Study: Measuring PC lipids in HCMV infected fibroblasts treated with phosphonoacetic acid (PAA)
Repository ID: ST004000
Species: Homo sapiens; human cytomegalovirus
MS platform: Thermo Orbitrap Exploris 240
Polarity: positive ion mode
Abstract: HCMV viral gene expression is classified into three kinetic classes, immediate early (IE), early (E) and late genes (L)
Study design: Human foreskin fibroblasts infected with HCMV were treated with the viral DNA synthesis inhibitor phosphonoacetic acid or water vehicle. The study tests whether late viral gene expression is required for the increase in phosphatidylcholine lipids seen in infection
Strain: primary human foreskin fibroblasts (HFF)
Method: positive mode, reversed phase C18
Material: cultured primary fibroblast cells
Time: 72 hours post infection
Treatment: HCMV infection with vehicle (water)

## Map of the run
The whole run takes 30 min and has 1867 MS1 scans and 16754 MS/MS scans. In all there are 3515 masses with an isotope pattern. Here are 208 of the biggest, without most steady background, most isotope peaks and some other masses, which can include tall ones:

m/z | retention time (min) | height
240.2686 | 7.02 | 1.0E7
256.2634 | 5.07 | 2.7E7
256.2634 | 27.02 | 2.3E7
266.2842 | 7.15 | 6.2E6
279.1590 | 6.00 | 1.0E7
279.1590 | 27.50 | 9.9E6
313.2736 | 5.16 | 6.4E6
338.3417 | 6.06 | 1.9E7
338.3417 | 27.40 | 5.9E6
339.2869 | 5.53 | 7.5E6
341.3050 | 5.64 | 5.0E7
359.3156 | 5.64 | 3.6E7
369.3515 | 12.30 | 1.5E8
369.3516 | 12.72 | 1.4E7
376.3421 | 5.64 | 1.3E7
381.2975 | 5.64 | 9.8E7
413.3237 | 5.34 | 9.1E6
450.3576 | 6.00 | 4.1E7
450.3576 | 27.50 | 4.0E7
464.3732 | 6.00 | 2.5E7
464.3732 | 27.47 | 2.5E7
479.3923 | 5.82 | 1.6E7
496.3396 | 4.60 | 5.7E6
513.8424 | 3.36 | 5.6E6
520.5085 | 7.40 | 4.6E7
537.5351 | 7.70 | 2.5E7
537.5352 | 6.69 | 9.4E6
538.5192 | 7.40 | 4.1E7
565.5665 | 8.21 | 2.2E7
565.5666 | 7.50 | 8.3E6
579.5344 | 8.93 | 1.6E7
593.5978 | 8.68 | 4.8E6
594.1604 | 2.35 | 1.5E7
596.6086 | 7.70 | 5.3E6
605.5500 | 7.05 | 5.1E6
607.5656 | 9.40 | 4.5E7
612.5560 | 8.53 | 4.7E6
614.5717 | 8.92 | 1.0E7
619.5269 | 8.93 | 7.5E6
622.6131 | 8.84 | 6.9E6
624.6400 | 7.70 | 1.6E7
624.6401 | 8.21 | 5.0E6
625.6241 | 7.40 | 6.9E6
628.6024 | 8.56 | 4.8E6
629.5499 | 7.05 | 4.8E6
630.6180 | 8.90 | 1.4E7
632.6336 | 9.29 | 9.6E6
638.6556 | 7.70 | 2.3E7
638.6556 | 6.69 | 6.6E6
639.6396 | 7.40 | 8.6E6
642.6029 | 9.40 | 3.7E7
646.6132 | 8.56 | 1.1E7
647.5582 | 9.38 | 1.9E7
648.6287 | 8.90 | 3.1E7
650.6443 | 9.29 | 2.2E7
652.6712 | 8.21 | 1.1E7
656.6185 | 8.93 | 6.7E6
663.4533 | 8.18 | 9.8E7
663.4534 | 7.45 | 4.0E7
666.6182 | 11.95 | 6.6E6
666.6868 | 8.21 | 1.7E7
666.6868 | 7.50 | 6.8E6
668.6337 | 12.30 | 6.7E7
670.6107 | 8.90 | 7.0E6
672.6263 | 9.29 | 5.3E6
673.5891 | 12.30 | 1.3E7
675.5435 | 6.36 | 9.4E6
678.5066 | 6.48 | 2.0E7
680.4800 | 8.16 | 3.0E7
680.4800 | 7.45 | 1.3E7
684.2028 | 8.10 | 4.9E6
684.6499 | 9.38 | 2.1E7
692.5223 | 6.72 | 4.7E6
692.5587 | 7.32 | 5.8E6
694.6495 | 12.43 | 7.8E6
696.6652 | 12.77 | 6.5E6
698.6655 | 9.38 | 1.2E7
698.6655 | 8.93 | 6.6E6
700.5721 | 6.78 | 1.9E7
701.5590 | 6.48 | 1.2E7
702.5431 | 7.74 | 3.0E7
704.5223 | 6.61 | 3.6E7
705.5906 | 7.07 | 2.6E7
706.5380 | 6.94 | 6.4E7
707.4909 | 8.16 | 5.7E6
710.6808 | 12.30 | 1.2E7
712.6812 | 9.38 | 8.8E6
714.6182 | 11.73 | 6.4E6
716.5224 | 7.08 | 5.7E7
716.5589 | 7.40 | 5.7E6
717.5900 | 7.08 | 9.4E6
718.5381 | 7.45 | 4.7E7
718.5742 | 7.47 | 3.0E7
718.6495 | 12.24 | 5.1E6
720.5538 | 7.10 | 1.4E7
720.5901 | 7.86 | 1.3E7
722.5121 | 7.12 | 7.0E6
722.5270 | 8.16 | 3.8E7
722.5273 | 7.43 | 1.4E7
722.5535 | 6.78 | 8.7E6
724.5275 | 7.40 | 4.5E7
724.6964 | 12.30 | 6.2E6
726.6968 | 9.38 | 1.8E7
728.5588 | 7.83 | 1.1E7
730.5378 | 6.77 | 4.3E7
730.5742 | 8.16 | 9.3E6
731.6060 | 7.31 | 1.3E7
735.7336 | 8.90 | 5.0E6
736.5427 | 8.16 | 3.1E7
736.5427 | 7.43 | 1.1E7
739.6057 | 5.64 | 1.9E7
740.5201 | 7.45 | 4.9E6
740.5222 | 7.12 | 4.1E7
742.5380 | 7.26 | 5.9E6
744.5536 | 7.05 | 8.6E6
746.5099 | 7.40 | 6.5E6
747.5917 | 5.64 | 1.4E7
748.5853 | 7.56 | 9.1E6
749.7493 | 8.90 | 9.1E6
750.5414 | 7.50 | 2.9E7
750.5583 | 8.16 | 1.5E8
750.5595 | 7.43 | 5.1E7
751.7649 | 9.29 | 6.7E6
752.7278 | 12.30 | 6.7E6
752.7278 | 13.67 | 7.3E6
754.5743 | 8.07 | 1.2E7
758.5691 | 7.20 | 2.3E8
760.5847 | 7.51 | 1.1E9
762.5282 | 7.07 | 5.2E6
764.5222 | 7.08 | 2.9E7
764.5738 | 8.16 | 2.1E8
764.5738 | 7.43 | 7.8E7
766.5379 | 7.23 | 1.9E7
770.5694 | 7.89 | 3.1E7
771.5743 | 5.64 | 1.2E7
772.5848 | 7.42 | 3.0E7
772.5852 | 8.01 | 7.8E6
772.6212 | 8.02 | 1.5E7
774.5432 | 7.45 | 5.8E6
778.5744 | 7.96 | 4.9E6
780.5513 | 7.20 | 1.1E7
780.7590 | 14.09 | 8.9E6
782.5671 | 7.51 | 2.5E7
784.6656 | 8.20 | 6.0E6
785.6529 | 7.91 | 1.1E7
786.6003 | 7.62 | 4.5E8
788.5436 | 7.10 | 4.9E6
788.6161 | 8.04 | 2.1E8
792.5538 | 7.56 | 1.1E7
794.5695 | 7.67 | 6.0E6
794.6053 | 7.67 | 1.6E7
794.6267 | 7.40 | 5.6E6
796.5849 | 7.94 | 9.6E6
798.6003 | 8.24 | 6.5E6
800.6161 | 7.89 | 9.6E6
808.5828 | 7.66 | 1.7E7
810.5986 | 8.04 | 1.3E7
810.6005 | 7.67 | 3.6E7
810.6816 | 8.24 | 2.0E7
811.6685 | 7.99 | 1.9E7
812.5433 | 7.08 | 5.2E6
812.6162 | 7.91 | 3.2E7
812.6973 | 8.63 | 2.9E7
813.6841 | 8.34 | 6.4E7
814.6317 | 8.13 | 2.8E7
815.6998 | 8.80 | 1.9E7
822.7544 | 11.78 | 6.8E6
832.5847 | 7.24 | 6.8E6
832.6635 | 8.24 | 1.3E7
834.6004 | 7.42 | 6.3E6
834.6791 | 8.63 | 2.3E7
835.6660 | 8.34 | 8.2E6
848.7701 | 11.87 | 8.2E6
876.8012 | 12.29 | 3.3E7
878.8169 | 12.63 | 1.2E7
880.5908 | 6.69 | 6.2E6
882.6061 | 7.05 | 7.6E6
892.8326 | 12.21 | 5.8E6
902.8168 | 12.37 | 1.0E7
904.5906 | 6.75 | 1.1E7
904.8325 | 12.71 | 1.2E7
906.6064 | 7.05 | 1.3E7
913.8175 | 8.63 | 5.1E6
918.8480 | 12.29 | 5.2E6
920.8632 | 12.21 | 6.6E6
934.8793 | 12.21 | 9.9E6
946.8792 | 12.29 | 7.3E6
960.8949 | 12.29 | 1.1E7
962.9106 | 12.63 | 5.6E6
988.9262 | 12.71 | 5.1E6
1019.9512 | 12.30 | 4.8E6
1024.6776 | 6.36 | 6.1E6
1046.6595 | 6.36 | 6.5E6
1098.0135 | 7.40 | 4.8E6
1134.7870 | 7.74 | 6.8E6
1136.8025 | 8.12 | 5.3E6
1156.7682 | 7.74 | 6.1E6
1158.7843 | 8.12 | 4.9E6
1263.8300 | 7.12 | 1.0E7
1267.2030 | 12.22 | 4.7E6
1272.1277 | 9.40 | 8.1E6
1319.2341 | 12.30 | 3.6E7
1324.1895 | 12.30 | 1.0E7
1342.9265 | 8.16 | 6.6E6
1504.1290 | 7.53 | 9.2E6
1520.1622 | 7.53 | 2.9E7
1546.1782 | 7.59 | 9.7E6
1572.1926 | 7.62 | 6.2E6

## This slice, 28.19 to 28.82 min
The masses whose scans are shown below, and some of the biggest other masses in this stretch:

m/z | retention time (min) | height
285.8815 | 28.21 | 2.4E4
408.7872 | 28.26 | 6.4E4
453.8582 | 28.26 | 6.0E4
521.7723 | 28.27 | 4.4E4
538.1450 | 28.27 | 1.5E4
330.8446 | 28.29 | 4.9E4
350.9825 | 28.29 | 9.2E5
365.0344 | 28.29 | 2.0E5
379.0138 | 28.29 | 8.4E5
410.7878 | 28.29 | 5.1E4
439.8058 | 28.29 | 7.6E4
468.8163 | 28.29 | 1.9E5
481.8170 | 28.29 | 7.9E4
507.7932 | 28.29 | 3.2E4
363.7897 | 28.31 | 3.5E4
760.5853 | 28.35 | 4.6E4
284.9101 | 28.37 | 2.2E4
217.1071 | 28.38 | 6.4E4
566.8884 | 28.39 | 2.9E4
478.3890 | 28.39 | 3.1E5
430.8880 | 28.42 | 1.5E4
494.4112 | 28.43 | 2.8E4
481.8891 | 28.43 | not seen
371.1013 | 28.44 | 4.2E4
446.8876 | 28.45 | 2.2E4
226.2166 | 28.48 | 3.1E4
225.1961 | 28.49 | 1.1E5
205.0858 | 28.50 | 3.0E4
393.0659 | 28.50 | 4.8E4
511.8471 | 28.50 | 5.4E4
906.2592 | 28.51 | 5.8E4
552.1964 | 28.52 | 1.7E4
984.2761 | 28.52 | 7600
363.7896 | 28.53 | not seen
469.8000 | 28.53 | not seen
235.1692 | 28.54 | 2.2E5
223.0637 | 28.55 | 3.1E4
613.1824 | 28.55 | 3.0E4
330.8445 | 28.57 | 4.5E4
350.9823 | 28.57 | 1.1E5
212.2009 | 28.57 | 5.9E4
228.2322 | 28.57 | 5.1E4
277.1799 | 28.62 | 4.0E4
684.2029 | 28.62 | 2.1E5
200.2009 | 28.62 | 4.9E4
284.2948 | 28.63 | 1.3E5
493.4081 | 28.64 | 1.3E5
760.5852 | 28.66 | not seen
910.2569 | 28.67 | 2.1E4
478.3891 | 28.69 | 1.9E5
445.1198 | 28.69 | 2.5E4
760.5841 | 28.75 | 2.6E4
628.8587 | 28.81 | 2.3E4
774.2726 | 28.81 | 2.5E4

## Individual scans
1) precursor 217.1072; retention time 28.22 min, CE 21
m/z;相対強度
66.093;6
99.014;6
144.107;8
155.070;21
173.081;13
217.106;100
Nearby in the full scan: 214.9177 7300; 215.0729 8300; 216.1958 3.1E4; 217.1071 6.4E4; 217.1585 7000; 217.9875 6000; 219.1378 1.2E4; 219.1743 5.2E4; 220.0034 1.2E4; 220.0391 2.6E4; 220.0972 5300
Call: Best ion formula, uncertain: C10H17O5+. A better scan would help confirm this. (p = 0.82).
Assigned peaks:
  217.106 C10H17O5+ (precursor)
  173.081 C8H13O4+
  155.070 C8H11O3+
Ranked candidates for C10H16O5 [M+H]+:
  Lactone G (AA-DEG), O=C1CCCCC(=O)OCCOCCO1 (0.10)
  something else (0.90)

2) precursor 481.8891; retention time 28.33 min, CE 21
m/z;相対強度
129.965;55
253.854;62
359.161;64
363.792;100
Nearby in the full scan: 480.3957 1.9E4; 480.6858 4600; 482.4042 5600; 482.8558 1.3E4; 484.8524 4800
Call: Reads as inorganic or metal-containing ion. (p = 0.65)

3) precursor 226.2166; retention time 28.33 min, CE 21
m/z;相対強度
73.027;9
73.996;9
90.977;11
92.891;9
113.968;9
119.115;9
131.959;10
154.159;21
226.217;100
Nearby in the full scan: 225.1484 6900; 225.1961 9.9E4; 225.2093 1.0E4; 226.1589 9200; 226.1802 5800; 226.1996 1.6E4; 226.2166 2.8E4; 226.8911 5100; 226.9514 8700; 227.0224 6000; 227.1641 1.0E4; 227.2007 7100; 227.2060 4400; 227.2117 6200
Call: Ion formula C14H28NO+; adduct and structure open. A better scan would help confirm this. The spectrum may be mixed.

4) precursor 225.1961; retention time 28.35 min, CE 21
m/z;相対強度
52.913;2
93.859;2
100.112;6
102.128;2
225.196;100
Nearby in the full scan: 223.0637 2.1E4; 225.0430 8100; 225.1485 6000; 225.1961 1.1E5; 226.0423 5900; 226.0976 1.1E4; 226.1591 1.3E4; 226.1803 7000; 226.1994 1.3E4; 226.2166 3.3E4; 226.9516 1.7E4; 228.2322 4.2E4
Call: Ion C13H25N2O+, likely [M+H]+ of C13H24N2O; structure open. (p = 0.78).
Assigned peaks:
  225.196 C13H25N2O+ (precursor)
  102.128 C6H16N+
  100.112 C6H14N+
Ranked candidates for C13H24N2O [M+H]+:
  Dicyclohexylurea, O=C(NC1CCCCC1)NC1CCCCC1 (0.36)
  something else (0.64)

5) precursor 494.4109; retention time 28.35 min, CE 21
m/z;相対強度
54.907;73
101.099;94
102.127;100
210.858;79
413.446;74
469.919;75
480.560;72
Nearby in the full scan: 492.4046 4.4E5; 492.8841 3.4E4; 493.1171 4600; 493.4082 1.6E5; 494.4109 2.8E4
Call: Best ion formula, uncertain: C30H54NO4+. The selected precursor is its M+2 isotope peak.

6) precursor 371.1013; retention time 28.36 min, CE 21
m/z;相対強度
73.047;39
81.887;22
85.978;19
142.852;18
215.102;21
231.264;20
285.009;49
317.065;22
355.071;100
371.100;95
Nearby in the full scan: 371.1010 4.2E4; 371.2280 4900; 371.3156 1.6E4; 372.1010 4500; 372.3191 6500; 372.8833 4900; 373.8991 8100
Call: Reads as siloxane background ion. A better scan would help confirm this. (p = 0.93)

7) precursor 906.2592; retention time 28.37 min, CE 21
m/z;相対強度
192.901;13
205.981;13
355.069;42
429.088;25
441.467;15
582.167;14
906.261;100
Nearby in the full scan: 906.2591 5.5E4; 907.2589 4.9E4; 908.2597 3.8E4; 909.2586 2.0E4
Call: Reads as siloxane background ion. A better scan would help confirm this. (p = 0.93)

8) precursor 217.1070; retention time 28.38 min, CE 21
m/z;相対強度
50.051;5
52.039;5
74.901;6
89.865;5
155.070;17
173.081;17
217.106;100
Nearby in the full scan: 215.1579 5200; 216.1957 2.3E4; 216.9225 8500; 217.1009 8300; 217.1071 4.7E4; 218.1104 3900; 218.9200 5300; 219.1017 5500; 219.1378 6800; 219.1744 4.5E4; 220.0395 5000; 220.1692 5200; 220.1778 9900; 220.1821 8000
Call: Best ion formula, uncertain: C10H17O5+. A better scan would help confirm this. (p = 0.82).
Assigned peaks:
  217.106 C10H17O5+ (precursor)
  173.081 C8H13O4+
  155.070 C8H11O3+
Ranked candidates for C10H16O5 [M+H]+:
  Lactone G (AA-DEG), O=C1CCCCC(=O)OCCOCCO1 (0.10)
  something else (0.90)

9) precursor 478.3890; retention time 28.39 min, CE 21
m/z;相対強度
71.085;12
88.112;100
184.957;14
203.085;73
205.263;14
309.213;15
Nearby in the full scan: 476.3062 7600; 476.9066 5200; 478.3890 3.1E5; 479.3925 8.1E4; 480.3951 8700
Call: Best ion formula, uncertain: C29H52NO4+.

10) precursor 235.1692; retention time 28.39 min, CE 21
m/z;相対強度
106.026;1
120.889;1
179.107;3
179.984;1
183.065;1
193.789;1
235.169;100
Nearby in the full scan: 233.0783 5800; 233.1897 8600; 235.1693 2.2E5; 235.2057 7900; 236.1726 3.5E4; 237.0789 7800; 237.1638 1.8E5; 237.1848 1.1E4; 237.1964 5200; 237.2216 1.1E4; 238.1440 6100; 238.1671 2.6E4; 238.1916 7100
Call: Best ion formula, uncertain: C15H23O2+.

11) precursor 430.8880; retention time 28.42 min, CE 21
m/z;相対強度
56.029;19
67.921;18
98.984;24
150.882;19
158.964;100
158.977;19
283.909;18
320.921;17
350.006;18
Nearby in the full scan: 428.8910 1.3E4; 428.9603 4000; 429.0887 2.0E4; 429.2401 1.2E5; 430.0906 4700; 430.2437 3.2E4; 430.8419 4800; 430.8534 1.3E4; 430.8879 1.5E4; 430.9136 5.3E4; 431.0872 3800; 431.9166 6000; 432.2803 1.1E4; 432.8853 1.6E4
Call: Reads as inorganic or metal-containing ion. (p = 0.65) The spectrum may be mixed.

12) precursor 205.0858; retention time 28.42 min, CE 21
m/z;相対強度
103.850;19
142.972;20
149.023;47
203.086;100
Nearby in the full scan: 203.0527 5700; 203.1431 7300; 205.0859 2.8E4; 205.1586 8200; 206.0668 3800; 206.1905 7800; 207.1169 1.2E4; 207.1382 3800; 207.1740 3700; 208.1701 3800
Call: Best ion formula, uncertain: C12H13O3+.

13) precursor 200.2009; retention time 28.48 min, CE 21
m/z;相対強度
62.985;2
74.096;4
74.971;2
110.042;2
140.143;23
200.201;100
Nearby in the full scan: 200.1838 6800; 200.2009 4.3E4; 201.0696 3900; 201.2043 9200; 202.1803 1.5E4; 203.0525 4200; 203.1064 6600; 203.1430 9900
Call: Ion formula C12H26NO+; adduct and structure open. (p = 0.98).
Assigned peaks:
  200.201 C12H26NO+ (precursor)
  140.143 C9H18N+
  74.096 C4H12N+

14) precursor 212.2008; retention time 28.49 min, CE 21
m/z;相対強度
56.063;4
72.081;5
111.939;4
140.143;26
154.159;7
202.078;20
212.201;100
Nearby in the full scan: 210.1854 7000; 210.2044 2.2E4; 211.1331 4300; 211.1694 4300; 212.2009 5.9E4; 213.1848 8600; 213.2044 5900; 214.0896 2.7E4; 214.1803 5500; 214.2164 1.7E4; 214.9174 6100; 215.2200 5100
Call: Ion formula C13H26NO+; adduct and structure open. (p = 0.98).
Assigned peaks:
  212.201 C13H26NO+ (precursor)
  154.159 C10H20N+
  140.143 C9H18N+
  72.081 C4H10N+

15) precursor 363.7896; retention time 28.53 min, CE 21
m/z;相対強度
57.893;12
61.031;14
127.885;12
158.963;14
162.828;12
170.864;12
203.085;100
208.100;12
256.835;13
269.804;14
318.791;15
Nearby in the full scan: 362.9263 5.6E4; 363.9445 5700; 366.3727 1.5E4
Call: Reads as inorganic or metal-containing ion. (p = 0.65)

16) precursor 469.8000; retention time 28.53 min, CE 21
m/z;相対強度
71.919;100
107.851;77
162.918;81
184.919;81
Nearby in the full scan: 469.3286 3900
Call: Reads as inorganic or metal-containing ion. (p = 0.65)

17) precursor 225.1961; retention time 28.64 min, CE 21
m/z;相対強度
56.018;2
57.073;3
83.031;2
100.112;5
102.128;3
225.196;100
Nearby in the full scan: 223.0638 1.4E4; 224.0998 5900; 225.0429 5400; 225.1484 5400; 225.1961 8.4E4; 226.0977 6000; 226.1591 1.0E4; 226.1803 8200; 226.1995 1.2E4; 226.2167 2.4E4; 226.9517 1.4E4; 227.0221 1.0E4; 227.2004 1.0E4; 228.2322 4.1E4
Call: Ion formula C13H25N2O+; adduct and structure open. (p = 0.92).
Assigned peaks:
  225.196 C13H25N2O+ (precursor)
  102.128 C6H16N+
  100.112 C6H14N+
Ranked candidates for C13H24N2O [M+H]+:
  Dicyclohexylurea, O=C(NC1CCCCC1)NC1CCCCC1 (0.36)
  something else (0.64)

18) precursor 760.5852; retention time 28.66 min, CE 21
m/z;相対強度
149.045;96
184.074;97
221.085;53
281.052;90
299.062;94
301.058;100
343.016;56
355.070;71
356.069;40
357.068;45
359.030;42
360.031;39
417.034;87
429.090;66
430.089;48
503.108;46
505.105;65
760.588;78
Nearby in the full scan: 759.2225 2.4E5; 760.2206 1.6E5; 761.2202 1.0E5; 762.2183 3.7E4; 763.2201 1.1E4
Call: PC 34:1, C42H82NO8P, [M+H]+; phosphatidylcholine by its class-specific fragments.
Assigned peaks:
  760.588 C42H83NO8P+ (precursor)
  184.074 C5H15NO4P+
  149.045 C5H9O5+

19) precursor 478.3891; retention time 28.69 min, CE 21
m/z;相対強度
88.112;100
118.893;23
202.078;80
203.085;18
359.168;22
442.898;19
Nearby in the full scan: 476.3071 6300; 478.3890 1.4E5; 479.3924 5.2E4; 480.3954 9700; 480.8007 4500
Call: Best ion formula, uncertain: C29H52NO4+.

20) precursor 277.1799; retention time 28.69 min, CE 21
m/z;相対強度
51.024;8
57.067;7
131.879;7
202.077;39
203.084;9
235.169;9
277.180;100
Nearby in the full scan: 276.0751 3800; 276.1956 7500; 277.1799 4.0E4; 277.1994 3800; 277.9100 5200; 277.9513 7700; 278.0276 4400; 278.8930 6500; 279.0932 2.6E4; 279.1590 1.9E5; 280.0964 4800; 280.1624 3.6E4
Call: Best ion formula, uncertain: C17H25O3+. A better scan would help confirm this.

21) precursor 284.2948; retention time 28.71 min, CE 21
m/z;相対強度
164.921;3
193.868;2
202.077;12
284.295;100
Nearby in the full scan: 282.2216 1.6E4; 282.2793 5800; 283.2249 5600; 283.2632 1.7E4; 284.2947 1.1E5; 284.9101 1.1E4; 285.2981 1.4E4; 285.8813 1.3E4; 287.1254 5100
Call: Best ion formula, uncertain: C18H38NO+. A better scan would help confirm this.

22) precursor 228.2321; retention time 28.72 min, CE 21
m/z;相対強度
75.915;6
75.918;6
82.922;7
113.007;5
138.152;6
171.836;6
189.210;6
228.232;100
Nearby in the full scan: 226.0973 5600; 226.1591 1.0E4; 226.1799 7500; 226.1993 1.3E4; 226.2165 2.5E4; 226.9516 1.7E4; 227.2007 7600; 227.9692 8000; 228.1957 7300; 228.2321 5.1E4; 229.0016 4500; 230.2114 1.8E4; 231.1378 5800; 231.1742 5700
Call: Best ion formula, uncertain: C14H30NO+. A better scan would help confirm this.

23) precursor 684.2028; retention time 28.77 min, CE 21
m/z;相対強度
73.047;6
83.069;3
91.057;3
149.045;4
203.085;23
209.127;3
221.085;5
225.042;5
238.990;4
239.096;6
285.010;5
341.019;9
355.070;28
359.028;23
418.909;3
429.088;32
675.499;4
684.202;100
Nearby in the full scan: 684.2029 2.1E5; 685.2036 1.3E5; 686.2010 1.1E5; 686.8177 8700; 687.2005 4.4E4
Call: Reads as siloxane background ion. (p = 0.95)

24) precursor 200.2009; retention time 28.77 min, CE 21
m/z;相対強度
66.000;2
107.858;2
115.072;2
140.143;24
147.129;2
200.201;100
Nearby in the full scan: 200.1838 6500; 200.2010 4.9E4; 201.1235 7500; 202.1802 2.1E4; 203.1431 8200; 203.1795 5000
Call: Ion C12H26NO+, likely [M+H]+ of C12H25NO; structure open. (p = 0.82).
Assigned peaks:
  200.201 C12H26NO+ (precursor)
  140.143 C9H18N+

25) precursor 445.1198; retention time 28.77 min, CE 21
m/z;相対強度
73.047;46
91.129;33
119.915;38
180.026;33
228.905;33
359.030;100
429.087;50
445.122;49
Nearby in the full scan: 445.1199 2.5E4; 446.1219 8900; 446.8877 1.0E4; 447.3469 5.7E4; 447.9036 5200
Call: Reads as siloxane background ion. A better scan would help confirm this. (p = 0.93)

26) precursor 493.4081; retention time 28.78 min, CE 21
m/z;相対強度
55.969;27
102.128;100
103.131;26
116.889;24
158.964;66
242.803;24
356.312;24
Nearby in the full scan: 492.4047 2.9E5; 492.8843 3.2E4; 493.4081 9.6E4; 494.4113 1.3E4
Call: Best ion formula, uncertain: C30H54NO4+. The selected precursor is its M+1 isotope peak.

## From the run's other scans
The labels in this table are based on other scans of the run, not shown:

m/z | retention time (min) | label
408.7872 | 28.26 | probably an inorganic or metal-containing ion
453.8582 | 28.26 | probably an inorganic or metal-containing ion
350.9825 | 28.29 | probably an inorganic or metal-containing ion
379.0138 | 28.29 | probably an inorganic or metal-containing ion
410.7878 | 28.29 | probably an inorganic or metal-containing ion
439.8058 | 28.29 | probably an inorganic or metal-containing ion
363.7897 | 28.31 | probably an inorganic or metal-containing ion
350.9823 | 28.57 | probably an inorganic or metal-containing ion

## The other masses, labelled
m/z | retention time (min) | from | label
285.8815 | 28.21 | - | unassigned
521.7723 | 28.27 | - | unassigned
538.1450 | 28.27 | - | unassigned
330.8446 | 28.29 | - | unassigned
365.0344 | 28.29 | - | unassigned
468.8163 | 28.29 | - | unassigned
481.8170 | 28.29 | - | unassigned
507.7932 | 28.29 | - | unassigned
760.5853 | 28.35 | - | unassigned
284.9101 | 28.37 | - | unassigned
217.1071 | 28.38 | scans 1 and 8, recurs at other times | tentatively C10H17O5+ (perhaps background, or a peak's tail)
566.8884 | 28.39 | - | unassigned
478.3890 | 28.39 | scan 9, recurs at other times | tentatively C29H52NO4+ (perhaps background, or a peak's tail)
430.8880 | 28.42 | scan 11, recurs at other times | probably an inorganic or metal-containing ion (perhaps background, or a peak's tail)
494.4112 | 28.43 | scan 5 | perhaps an isotope peak of C30H54NO4+
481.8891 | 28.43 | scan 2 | probably an inorganic or metal-containing ion (not in the survey scan, so doubtful)
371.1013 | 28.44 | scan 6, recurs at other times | probably a siloxane background ion (perhaps background, or a peak's tail)
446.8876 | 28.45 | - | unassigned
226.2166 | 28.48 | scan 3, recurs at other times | probably C14H28NO+ (the spectrum may be mixed) (perhaps background, or a peak's tail)
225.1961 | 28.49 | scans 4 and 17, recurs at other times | probably C13H24N2O [M+H]+ (perhaps background, or a peak's tail)
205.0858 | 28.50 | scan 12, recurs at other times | tentatively C12H13O3+ (perhaps background, or a peak's tail)
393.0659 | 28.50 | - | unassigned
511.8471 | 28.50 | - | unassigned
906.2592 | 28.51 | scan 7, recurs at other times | probably a siloxane background ion (perhaps background, or a peak's tail)
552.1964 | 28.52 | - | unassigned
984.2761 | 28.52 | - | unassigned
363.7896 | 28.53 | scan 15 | probably an inorganic or metal-containing ion (not in the survey scan, so doubtful)
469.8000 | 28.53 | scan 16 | probably an inorganic or metal-containing ion (not in the survey scan, so doubtful)
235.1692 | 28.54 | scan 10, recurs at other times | tentatively C15H23O2+ (perhaps background, or a peak's tail)
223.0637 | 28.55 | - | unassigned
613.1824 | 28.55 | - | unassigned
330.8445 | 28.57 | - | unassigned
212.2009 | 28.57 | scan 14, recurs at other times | C13H26NO+ (perhaps background, or a peak's tail)
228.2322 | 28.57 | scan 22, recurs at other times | tentatively C14H30NO+ (perhaps background, or a peak's tail)
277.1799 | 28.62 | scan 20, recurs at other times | tentatively C17H25O3+ (perhaps background, or a peak's tail)
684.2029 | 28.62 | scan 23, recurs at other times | probably a siloxane background ion (perhaps background, or a peak's tail)
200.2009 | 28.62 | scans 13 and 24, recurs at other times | probably C12H25NO [M+H]+ (perhaps background, or a peak's tail)
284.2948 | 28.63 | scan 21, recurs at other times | tentatively C18H38NO+ (perhaps background, or a peak's tail)
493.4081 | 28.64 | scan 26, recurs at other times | perhaps an isotope peak of C30H54NO4+ (perhaps background, or a peak's tail)
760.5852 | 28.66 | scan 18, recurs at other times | PC 34:1, C42H82NO8P [M+H]+ (not in the survey scan, so doubtful) (perhaps background, or a peak's tail)
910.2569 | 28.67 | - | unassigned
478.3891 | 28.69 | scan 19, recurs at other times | tentatively C29H52NO4+ (perhaps background, or a peak's tail)
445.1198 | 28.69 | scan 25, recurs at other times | probably a siloxane background ion (perhaps background, or a peak's tail)
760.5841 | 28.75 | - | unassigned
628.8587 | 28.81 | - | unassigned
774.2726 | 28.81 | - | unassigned